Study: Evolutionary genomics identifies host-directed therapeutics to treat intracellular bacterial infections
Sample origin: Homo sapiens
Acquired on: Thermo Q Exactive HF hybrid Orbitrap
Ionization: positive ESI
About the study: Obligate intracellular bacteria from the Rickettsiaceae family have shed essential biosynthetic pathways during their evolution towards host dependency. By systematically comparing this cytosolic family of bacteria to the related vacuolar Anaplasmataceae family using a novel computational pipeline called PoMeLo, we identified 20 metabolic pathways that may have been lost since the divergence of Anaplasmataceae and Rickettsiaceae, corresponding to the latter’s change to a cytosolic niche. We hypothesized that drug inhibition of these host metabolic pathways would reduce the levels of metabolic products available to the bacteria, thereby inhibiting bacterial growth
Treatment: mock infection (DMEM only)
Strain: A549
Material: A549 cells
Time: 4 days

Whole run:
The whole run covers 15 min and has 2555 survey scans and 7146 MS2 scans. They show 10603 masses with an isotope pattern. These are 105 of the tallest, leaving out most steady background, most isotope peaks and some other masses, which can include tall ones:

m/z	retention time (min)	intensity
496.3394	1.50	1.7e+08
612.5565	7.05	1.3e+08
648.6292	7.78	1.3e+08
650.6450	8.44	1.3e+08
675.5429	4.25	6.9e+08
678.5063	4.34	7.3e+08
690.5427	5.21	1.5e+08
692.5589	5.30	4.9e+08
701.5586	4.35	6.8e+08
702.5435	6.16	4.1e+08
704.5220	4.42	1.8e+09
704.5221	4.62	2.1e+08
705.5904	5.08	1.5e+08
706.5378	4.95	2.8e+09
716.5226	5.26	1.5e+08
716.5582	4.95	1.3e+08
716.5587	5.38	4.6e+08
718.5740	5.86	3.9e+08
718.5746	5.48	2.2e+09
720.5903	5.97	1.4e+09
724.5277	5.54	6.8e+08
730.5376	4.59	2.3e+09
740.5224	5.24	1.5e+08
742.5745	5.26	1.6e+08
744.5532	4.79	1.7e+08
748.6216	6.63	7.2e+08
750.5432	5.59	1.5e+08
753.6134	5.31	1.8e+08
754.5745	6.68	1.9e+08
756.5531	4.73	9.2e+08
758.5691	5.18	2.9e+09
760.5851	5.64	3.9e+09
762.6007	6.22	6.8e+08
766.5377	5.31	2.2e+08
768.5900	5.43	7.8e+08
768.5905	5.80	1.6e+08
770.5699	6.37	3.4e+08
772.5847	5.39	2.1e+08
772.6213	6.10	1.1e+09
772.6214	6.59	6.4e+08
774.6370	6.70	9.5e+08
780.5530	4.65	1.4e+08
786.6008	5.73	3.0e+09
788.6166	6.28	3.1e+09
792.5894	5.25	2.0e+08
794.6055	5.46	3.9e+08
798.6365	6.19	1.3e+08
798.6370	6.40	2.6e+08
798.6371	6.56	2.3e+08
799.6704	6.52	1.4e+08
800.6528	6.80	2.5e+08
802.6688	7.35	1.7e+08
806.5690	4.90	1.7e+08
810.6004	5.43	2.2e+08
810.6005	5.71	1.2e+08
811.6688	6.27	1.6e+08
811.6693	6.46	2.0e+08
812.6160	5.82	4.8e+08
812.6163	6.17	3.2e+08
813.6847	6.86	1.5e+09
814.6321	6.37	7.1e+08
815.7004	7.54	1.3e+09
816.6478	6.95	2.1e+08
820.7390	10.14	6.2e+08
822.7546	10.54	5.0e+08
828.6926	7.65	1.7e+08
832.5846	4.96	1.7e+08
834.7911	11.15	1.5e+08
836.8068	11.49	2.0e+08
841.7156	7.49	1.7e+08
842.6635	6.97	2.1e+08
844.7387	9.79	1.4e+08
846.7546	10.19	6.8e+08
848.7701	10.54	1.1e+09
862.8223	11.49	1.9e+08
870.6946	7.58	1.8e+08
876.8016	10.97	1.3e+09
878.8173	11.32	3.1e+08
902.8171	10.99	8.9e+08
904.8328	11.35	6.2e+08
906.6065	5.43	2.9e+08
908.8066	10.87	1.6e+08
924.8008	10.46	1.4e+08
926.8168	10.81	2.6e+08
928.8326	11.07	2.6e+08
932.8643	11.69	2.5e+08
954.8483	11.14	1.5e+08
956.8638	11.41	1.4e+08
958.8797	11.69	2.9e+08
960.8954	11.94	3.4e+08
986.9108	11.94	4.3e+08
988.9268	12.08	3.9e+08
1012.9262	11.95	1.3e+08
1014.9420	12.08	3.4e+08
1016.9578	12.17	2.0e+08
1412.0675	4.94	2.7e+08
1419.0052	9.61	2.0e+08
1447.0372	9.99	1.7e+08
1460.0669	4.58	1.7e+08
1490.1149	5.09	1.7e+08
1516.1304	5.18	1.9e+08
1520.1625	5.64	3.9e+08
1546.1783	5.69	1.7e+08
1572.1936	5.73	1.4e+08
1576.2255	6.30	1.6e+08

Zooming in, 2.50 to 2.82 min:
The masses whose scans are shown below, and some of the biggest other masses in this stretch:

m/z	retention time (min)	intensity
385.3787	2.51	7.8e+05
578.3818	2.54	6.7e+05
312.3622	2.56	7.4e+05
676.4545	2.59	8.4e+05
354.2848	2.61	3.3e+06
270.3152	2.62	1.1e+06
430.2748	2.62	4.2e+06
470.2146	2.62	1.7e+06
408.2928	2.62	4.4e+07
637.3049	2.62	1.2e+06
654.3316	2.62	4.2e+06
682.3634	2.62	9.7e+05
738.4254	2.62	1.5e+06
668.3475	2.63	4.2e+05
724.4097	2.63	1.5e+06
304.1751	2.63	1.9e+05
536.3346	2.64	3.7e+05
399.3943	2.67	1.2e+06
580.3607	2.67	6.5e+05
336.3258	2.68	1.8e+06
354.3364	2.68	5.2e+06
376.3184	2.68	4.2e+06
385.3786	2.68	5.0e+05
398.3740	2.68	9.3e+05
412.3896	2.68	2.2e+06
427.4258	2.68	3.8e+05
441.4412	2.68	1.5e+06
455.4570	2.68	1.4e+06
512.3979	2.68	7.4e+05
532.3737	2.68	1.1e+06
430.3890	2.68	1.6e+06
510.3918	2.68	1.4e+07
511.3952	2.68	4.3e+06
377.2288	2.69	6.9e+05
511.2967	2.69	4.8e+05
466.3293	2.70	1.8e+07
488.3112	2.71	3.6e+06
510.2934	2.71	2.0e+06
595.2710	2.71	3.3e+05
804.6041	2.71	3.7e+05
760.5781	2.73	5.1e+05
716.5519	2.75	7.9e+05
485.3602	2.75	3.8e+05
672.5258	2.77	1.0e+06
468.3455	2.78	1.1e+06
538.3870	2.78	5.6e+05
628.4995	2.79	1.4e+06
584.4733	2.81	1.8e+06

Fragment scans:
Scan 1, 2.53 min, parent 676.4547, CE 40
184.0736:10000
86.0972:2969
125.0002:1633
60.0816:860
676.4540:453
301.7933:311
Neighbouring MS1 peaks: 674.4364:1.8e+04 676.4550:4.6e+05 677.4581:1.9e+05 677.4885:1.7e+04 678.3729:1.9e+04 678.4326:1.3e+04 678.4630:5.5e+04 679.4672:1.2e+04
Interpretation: Ion formula probably C35H67NO9P+.
Peaks:
60.0816 C3H10N+
86.0972 C5H12N+
125.0002 C2H6O4P+
184.0736 C5H15NO4P+
676.4540 C35H67NO9P+ (precursor)

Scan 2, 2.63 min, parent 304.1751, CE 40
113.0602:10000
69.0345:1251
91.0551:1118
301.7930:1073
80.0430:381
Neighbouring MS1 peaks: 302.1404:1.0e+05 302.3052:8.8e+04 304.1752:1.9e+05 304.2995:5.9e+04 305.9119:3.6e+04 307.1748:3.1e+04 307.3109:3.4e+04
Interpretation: [M+NH4]+ of C14H22O6, probably C=C(C)C(=O)OCCOCCOCCOC(=O)C(=C)C. Confidence 0.75.
Ranked candidates for C14H22O6 [M+NH4]+:
C=C(C)C(=O)OCCOCCOCCOC(=O)C(=C)C: 0.75
other: 0.25
Peaks:
69.0345 C4H5O+ (piece *C(=O)C(=C)C)
91.0551 C7H7+
113.0602 C6H9O2+ (piece *CCOC(=O)C(=C)C)

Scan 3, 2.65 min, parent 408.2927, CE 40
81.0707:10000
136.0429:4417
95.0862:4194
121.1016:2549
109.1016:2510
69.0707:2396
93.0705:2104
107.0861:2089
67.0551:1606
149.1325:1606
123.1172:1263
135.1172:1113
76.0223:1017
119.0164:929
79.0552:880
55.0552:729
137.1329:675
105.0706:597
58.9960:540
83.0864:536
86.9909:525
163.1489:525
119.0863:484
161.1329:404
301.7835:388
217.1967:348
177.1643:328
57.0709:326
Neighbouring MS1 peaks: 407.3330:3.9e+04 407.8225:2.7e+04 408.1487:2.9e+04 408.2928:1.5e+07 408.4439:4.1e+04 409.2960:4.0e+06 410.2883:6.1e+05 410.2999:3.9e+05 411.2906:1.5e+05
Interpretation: C24H42NO2S+; most likely C24H41NO2S as [M+H]+. No structure assigned. Confidence 0.97. Likely class: Prenol lipids.
Ranked candidates for C24H41NO2S [M+H]+:
COC(=O)C(N)CSCC=C(C)CCC=C(C)CCC=C(C)CCC=C(C)C: 0.37
COC(=O)C(CS)NCC=C(C)CCC=C(C)CCC=C(C)CCC=C(C)C: 0.04
COC(=O)C(N)CSC(C=C(C)CCC=C(C)C)CC=C(C)CCC=C(C)C: 0.03
other: 0.56
Peaks:
55.0552 C4H7+
58.9960 C2H3S+
67.0551 C5H7+
69.0707 C5H9+
76.0223 C2H6NS+
79.0552 C6H7+
81.0707 C6H9+
83.0864 C6H11+
86.9909 C3H3OS+
93.0705 C7H9+
95.0862 C7H11+
105.0706 C8H9+
107.0861 C8H11+
109.1016 C8H13+
119.0164 C4H7O2S+
119.0863 C9H11+
121.1016 C9H13+
123.1172 C9H15+
135.1172 C10H15+
136.0429 C4H10NO2S+
137.1329 C10H17+
149.1325 C11H17+
161.1329 C12H17+
163.1489 C12H19+

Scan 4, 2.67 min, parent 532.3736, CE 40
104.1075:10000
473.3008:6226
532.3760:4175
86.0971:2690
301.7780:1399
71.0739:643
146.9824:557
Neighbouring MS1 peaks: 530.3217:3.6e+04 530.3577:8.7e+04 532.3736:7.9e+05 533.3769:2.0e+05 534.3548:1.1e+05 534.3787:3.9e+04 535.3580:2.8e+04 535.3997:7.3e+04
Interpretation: [M+Na]+ of LPC O-18:0, C26H56NO6P; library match, given at the level the spectrum supports.
Peaks:
86.0971 C5H12N+
104.1075 C5H14NO+
146.9824 C2H5NaO4P+
532.3760 C26H56NNaO6P+ (precursor)

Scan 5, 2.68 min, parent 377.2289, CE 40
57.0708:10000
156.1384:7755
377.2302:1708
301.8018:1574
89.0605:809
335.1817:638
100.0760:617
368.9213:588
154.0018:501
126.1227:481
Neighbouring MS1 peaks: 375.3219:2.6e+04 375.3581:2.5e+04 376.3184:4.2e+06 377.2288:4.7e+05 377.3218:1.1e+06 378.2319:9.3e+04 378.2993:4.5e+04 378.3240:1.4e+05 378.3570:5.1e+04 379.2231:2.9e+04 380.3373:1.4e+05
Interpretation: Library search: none. No formula scored well. Small ions: 100.0760 C5H10NO+, 89.0605 C4H9O2+, 57.0708 C4H9+. The spectrum may be mixed.

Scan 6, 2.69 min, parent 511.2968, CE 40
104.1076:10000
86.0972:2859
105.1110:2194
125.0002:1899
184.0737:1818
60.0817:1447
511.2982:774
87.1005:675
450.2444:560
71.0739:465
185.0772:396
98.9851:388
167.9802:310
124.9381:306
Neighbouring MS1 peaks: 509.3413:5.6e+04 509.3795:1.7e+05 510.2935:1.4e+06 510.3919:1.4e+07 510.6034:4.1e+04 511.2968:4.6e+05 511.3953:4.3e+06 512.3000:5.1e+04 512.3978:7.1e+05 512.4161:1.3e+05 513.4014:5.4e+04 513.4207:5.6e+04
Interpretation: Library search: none. No formula scored well. Small ions: 104.1076 C5H14NO+, 86.0972 C5H12N+, 60.0817 C3H10N+. Commonly read as 104.1076 (choline), though other structures fit. The spectrum may be mixed.

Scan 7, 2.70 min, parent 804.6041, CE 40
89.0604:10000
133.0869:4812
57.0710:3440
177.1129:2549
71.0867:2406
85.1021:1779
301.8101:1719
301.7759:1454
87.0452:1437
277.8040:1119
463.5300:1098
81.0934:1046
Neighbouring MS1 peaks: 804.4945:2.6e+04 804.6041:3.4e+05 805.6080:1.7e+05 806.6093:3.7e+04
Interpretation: C40H86NO14+; most likely C40H82O14 as [M+NH4]+. No structure assigned. Confidence 0.92. Likely class: Organooxygen compounds.
Ranked candidates for C40H82O14 [M+NH4]+:
CCCCCCCCCCCCCCOCCOCCOCCOCCOCCOCCOCCOCCOCCOCCOCCOCCOCCO: 0.51
other: 0.49
Peaks:
57.0710 C4H9+
71.0867 C5H11+
85.1021 C6H13+
87.0452 C4H7O2+
89.0604 C4H9O2+
133.0869 C6H13O3+
177.1129 C8H17O4+

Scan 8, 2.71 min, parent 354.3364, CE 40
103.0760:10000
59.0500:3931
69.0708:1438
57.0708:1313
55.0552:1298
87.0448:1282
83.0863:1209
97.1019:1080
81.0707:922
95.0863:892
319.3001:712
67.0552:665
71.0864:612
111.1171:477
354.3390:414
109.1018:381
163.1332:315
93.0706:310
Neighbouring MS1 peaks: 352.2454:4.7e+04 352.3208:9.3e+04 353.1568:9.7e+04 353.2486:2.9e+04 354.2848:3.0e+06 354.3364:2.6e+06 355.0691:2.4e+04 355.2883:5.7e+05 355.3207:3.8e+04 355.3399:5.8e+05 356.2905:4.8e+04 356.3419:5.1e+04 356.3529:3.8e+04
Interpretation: Ion formula probably C22H44NO2+. Confidence 0.50. The spectrum may be mixed.
Peaks:
55.0552 C4H7+
57.0708 C4H9+
59.0500 C3H7O+
67.0552 C5H7+
69.0708 C5H9+
71.0864 C5H11+
81.0707 C6H9+
83.0863 C6H11+
87.0448 C4H7O2+
95.0863 C7H11+
97.1019 C7H13+
103.0760 C5H11O2+
111.1171 C8H15+
354.3390 C22H44NO2+ (precursor)

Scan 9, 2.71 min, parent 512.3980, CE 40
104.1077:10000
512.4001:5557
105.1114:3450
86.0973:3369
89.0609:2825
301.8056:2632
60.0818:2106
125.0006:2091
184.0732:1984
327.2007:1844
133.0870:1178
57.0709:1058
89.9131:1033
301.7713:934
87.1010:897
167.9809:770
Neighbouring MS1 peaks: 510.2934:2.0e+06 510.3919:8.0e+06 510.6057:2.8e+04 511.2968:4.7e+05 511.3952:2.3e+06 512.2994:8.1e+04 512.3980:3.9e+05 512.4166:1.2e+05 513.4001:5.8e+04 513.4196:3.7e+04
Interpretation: Tentatively the lipid PC O-18:0 (C26H56NO6P, [M+H]+). The selected precursor is its M+2 isotope peak. Confidence 0.66.

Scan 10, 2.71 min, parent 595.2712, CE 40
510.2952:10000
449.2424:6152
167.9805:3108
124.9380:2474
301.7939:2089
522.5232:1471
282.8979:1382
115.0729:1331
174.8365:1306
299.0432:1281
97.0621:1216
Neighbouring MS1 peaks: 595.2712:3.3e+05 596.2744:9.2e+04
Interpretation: Ion formula probably C28H44NaO12+. Another ion of the same compound would help confirm this. Some main peaks are unassigned, so the spectrum may be mixed.

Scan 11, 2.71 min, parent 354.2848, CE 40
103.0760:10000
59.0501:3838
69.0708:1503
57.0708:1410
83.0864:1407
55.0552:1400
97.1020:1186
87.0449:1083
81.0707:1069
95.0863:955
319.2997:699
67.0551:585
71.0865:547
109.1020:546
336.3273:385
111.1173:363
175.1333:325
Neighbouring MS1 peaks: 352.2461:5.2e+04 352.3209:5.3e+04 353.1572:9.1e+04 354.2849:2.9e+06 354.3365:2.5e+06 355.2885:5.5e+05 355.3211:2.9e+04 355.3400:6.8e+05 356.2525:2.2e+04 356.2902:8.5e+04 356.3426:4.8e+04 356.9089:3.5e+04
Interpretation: C17H40NO6+; most likely C17H36O6 as [M+NH4]+. No structure assigned. Confidence 0.90.
Ranked candidates for C17H36O6 [M+NH4]+:
CCCCOCCOCCOCOCCOCCOCCCC: 0.36
other: 0.64
Peaks:
55.0552 C4H7+
57.0708 C4H9+
59.0501 C3H7O+
67.0551 C5H7+
69.0708 C5H9+
71.0865 C5H11+
81.0707 C6H9+
83.0864 C6H11+
87.0449 C4H7O2+
95.0863 C7H11+
97.1020 C7H13+
103.0760 C5H11O2+
109.1020 C8H13+

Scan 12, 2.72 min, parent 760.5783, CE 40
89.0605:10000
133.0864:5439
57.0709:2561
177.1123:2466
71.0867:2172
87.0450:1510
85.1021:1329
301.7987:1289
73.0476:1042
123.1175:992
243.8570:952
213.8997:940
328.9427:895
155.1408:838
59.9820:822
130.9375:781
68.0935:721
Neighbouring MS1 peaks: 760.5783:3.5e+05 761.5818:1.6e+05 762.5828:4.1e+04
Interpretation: C38H82NO13+; most likely C38H78O13 as [M+NH4]+. No structure assigned. Confidence 0.94. Likely class: Organooxygen compounds.
Ranked candidates for C38H78O13 [M+NH4]+:
CCCCCCCCCCCCCCOCCOCCOCCOCCOCCOCCOCCOCCOCCOCCOCCOCCO: 0.52
other: 0.48
Peaks:
57.0709 C4H9+
71.0867 C5H11+
85.1021 C6H13+
87.0450 C4H7O2+
89.0605 C4H9O2+
123.1175 C9H15+
133.0864 C6H13O3+
177.1123 C8H17O4+

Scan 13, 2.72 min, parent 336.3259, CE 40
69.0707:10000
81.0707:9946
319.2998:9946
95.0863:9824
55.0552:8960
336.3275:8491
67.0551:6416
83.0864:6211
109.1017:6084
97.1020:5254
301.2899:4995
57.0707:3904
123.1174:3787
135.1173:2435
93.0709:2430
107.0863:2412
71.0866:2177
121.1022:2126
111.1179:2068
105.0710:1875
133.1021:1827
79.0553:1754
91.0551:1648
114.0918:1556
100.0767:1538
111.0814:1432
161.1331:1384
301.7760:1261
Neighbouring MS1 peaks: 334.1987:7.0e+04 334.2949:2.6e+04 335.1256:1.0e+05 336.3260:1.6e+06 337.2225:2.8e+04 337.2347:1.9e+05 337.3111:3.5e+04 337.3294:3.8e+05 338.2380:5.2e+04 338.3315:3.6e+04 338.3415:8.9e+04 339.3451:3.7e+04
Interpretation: Comes out with scan 8, and the two masses fit one molecule, C22H43NO2, as [M+H]+ there and [M+H-H2O]+ here. From this scan alone: Tentatively the lipid FA 22:2 amide (C22H41NO, [M+H]+). Confidence 0.92.
Peaks:
55.0552 C4H7+
57.0707 C4H9+
67.0551 C5H7+
69.0707 C5H9+
71.0866 C5H11+
79.0553 C6H7+
81.0707 C6H9+
83.0864 C6H11+
91.0551 C7H7+
93.0709 C7H9+
95.0863 C7H11+
97.1020 C7H13+
100.0767 C5H10NO+
105.0710 C8H9+
107.0863 C8H11+
109.1017 C8H13+
111.0814 C7H11O+
111.1179 C8H15+
114.0918 C6H12NO+
121.1022 C9H13+
123.1174 C9H15+
133.1021 C10H13+
135.1173 C10H15+
161.1331 C12H17+
301.2899 C22H37+
336.3275 C22H42NO+ (precursor)

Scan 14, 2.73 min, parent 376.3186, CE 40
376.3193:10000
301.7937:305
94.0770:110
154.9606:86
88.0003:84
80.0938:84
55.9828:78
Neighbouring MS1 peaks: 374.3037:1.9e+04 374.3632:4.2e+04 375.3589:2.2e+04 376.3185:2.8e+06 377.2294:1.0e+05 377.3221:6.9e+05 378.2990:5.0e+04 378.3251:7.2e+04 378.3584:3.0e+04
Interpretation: Elutes with scan 8, and the two masses fit one molecule, C22H43NO2, as [M+H]+ there and [M+Na]+ here. The ion is then C22H43NNaO2+.

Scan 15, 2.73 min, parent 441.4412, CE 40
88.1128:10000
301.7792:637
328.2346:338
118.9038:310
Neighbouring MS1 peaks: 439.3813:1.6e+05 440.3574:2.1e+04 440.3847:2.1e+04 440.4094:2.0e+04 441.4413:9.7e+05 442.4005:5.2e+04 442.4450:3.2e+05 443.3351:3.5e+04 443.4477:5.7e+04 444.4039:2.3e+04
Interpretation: Ion formula probably C27H57N2O2+. Confidence 0.52.
Peaks:
88.1128 C5H14N+

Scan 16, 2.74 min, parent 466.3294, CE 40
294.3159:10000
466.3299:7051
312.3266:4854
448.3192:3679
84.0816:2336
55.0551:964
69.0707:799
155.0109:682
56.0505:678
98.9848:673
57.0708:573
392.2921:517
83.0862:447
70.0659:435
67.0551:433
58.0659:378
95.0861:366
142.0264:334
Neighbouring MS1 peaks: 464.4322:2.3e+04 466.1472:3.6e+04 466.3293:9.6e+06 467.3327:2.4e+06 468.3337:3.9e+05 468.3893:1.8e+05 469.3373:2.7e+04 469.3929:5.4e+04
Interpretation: The ion is C23H49NO6P+.

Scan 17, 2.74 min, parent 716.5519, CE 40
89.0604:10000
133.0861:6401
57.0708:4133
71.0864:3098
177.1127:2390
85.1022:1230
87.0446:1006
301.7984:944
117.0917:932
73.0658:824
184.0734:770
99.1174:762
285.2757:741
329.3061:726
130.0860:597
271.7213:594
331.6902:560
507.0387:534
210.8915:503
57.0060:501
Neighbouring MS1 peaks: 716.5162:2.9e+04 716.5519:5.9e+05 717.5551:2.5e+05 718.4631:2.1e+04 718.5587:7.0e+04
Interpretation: [M+NH4]+ of C36H74O12; a weak lead is CCCCCCCCCCCCCCOCCOCCOCCOCCOCCOCCOCCOCCOCCOCCOCCO or something close to it. Confidence 0.55.
Peaks:
57.0708 C4H9+
71.0864 C5H11+
73.0658 C4H9O+
85.1022 C6H13+
87.0446 C4H7O2+
89.0604 C4H9O2+
99.1174 C7H15+
117.0917 C6H13O2+
133.0861 C6H13O3+
177.1127 C8H17O4+
329.3061 C20H41O3+

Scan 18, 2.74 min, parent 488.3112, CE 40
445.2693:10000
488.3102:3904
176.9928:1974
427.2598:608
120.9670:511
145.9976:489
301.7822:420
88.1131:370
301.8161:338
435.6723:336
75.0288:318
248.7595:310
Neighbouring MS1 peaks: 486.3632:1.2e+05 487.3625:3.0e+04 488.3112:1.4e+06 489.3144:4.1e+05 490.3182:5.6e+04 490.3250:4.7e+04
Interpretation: Appears at about the same time as scan 16, and together they fit one molecule, C23H48NO6P, as [M+H]+ there and [M+Na]+ here. So this ion is probably C23H48NNaO6P+.

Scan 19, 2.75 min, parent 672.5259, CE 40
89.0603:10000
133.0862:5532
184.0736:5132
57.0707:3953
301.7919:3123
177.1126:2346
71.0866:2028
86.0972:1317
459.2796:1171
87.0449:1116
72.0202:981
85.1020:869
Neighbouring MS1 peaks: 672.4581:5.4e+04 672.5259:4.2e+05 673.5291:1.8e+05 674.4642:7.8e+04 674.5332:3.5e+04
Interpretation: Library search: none. No formula scored well. Small ions: 89.0603 C4H9O2+, 87.0449 C4H7O2+, 86.0972 C5H12N+, 85.1020 C6H13+, 57.0707 C4H9+. Commonly read as 89.0603 (polyethylene glycol unit), though other structures fit.

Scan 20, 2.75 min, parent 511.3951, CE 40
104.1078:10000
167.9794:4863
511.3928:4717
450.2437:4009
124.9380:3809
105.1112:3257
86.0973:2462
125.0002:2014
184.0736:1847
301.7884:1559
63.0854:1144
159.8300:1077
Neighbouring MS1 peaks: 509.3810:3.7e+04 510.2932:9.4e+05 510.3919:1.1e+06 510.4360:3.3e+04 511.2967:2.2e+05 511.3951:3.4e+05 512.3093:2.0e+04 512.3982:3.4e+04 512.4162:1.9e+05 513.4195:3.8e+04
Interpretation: Ion formula probably C26H57NO6P+. The selected precursor is its M+1 isotope peak.

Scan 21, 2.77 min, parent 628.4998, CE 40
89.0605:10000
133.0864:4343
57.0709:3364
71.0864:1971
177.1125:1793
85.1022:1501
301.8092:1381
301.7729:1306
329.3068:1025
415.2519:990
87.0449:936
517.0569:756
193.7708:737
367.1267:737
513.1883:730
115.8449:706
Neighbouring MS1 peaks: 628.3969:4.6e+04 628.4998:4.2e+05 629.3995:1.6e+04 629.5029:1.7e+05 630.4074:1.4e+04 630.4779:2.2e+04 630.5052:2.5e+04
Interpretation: C32H70NO10+; most likely C32H66O10 as [M+NH4]+. No structure assigned. Confidence 0.94. Likely class: Organooxygen compounds.
Ranked candidates for C32H66O10 [M+NH4]+:
CCCCCCCCCCCCCCOCCOCCOCCOCCOCCOCCOCCOCCOCCO: 0.50
other: 0.50
Peaks:
57.0709 C4H9+
71.0864 C5H11+
85.1022 C6H13+
87.0449 C4H7O2+
89.0605 C4H9O2+
133.0864 C6H13O3+
177.1125 C8H17O4+
329.3068 C20H41O3+

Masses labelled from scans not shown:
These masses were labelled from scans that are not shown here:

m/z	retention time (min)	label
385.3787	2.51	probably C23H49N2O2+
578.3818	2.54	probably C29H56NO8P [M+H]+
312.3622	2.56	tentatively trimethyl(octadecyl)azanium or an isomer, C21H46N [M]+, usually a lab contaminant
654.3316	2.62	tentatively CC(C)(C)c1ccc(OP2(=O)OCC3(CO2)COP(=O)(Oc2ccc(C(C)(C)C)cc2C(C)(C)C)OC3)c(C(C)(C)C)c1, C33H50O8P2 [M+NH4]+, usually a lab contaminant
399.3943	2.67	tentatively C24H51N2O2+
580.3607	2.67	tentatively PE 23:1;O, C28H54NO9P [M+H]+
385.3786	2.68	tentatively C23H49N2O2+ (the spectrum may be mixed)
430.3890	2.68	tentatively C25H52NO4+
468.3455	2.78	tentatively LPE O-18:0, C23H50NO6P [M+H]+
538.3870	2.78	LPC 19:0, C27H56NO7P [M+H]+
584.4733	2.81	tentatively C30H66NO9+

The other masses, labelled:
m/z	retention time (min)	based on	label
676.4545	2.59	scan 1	tentatively C35H67NO9P+
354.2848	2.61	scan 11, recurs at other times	probably C17H36O6 [M+NH4]+ (perhaps background, or a peak's tail)
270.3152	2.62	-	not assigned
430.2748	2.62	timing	probably [M+Na]+ of the molecule that gives 408.2928 (C24H41NO2S)
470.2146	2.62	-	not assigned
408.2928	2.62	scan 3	probably C24H41NO2S [M+H]+
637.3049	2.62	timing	probably [M+H]+ of the molecule that gives 654.3316 (C33H50O8P2), usually a lab contaminant
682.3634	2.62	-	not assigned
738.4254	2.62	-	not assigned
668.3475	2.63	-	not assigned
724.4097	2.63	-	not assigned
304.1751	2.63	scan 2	likely C=C(C)C(=O)OCCOCCOCCOC(=O)C(=C)C, C14H22O6 [M+NH4]+, usually a lab contaminant
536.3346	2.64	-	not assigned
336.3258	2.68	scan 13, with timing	tentatively FA 22:2 amide, C22H41NO [M+H]+, usually a lab contaminant, though it may just be [M+H-H2O]+ of the molecule that gives 354.3364 (tentatively C22H43NO2)
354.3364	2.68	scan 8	tentatively C22H44NO2+ (the spectrum may be mixed), which with 376.3184 fits [M+H]+ of C22H43NO2
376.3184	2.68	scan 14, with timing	probably [M+Na]+ of the molecule that gives 354.3364 (tentatively C22H43NO2)
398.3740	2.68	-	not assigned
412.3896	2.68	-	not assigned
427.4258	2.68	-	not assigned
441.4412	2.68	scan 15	tentatively C27H57N2O2+
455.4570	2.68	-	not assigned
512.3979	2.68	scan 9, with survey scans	probably an isotope peak of 510.3918
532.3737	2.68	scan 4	putatively LPC O-18:0, C26H56NO6P [M+Na]+
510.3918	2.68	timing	probably [M+H]+ of the molecule that gives 532.3737 (putatively LPC O-18:0)
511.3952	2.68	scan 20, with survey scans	probably an isotope peak of 510.3918
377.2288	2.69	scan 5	not assigned
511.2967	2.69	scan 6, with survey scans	probably an isotope peak of 510.2934
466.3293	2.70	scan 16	probably C23H49NO6P+, which with 488.3112 and 510.2934 fits [M+H]+ of C23H48NO6P
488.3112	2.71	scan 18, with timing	probably [M+Na]+ of the molecule that gives 466.3293 (C23H48NO6P)
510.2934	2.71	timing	probably [M+2Na-H]+ of the molecule that gives 466.3293 (C23H48NO6P)
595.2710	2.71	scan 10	tentatively C28H44NaO12+ (the spectrum may be mixed)
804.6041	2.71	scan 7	probably C40H82O14 [M+NH4]+
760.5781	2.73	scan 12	probably C38H78O13 [M+NH4]+
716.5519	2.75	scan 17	tentatively CCCCCCCCCCCCCCOCCOCCOCCOCCOCCOCCOCCOCCOCCOCCOCCO or an isomer, C36H74O12 [M+NH4]+, usually a lab contaminant
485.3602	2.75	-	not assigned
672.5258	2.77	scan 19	not assigned
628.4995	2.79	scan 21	probably C32H66O10 [M+NH4]+

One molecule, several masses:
- At 2.62 min, 2 masses probably come from one molecule, tentatively CC(C)(C)c1ccc(OP2(=O)OCC3(CO2)COP(=O)(Oc2ccc(C(C)(C)C)cc2C(C)(C)C)OC3)c(C(C)(C)C)c1 (C33H50O8P2), usually a lab contaminant: 654.3316 [M+NH4]+ and 637.3049 [M+H]+.
- At 2.62 min, 2 masses probably come from one molecule, C24H41NO2S: 408.2928 [M+H]+ and 430.2748 [M+Na]+.
- At 2.68 min, 2 masses probably come from one molecule, putatively LPC O-18:0 (C26H56NO6P): 532.3737 [M+Na]+ and 510.3918 [M+H]+.
- At 2.68 min, 2 masses probably come from one molecule, C22H43NO2: 354.3364 [M+H]+ and 376.3184 [M+Na]+.
- At 2.70 min, 3 masses probably come from one molecule, C23H48NO6P: 466.3293 [M+H]+, 488.3112 [M+Na]+ and 510.2934 [M+2Na-H]+.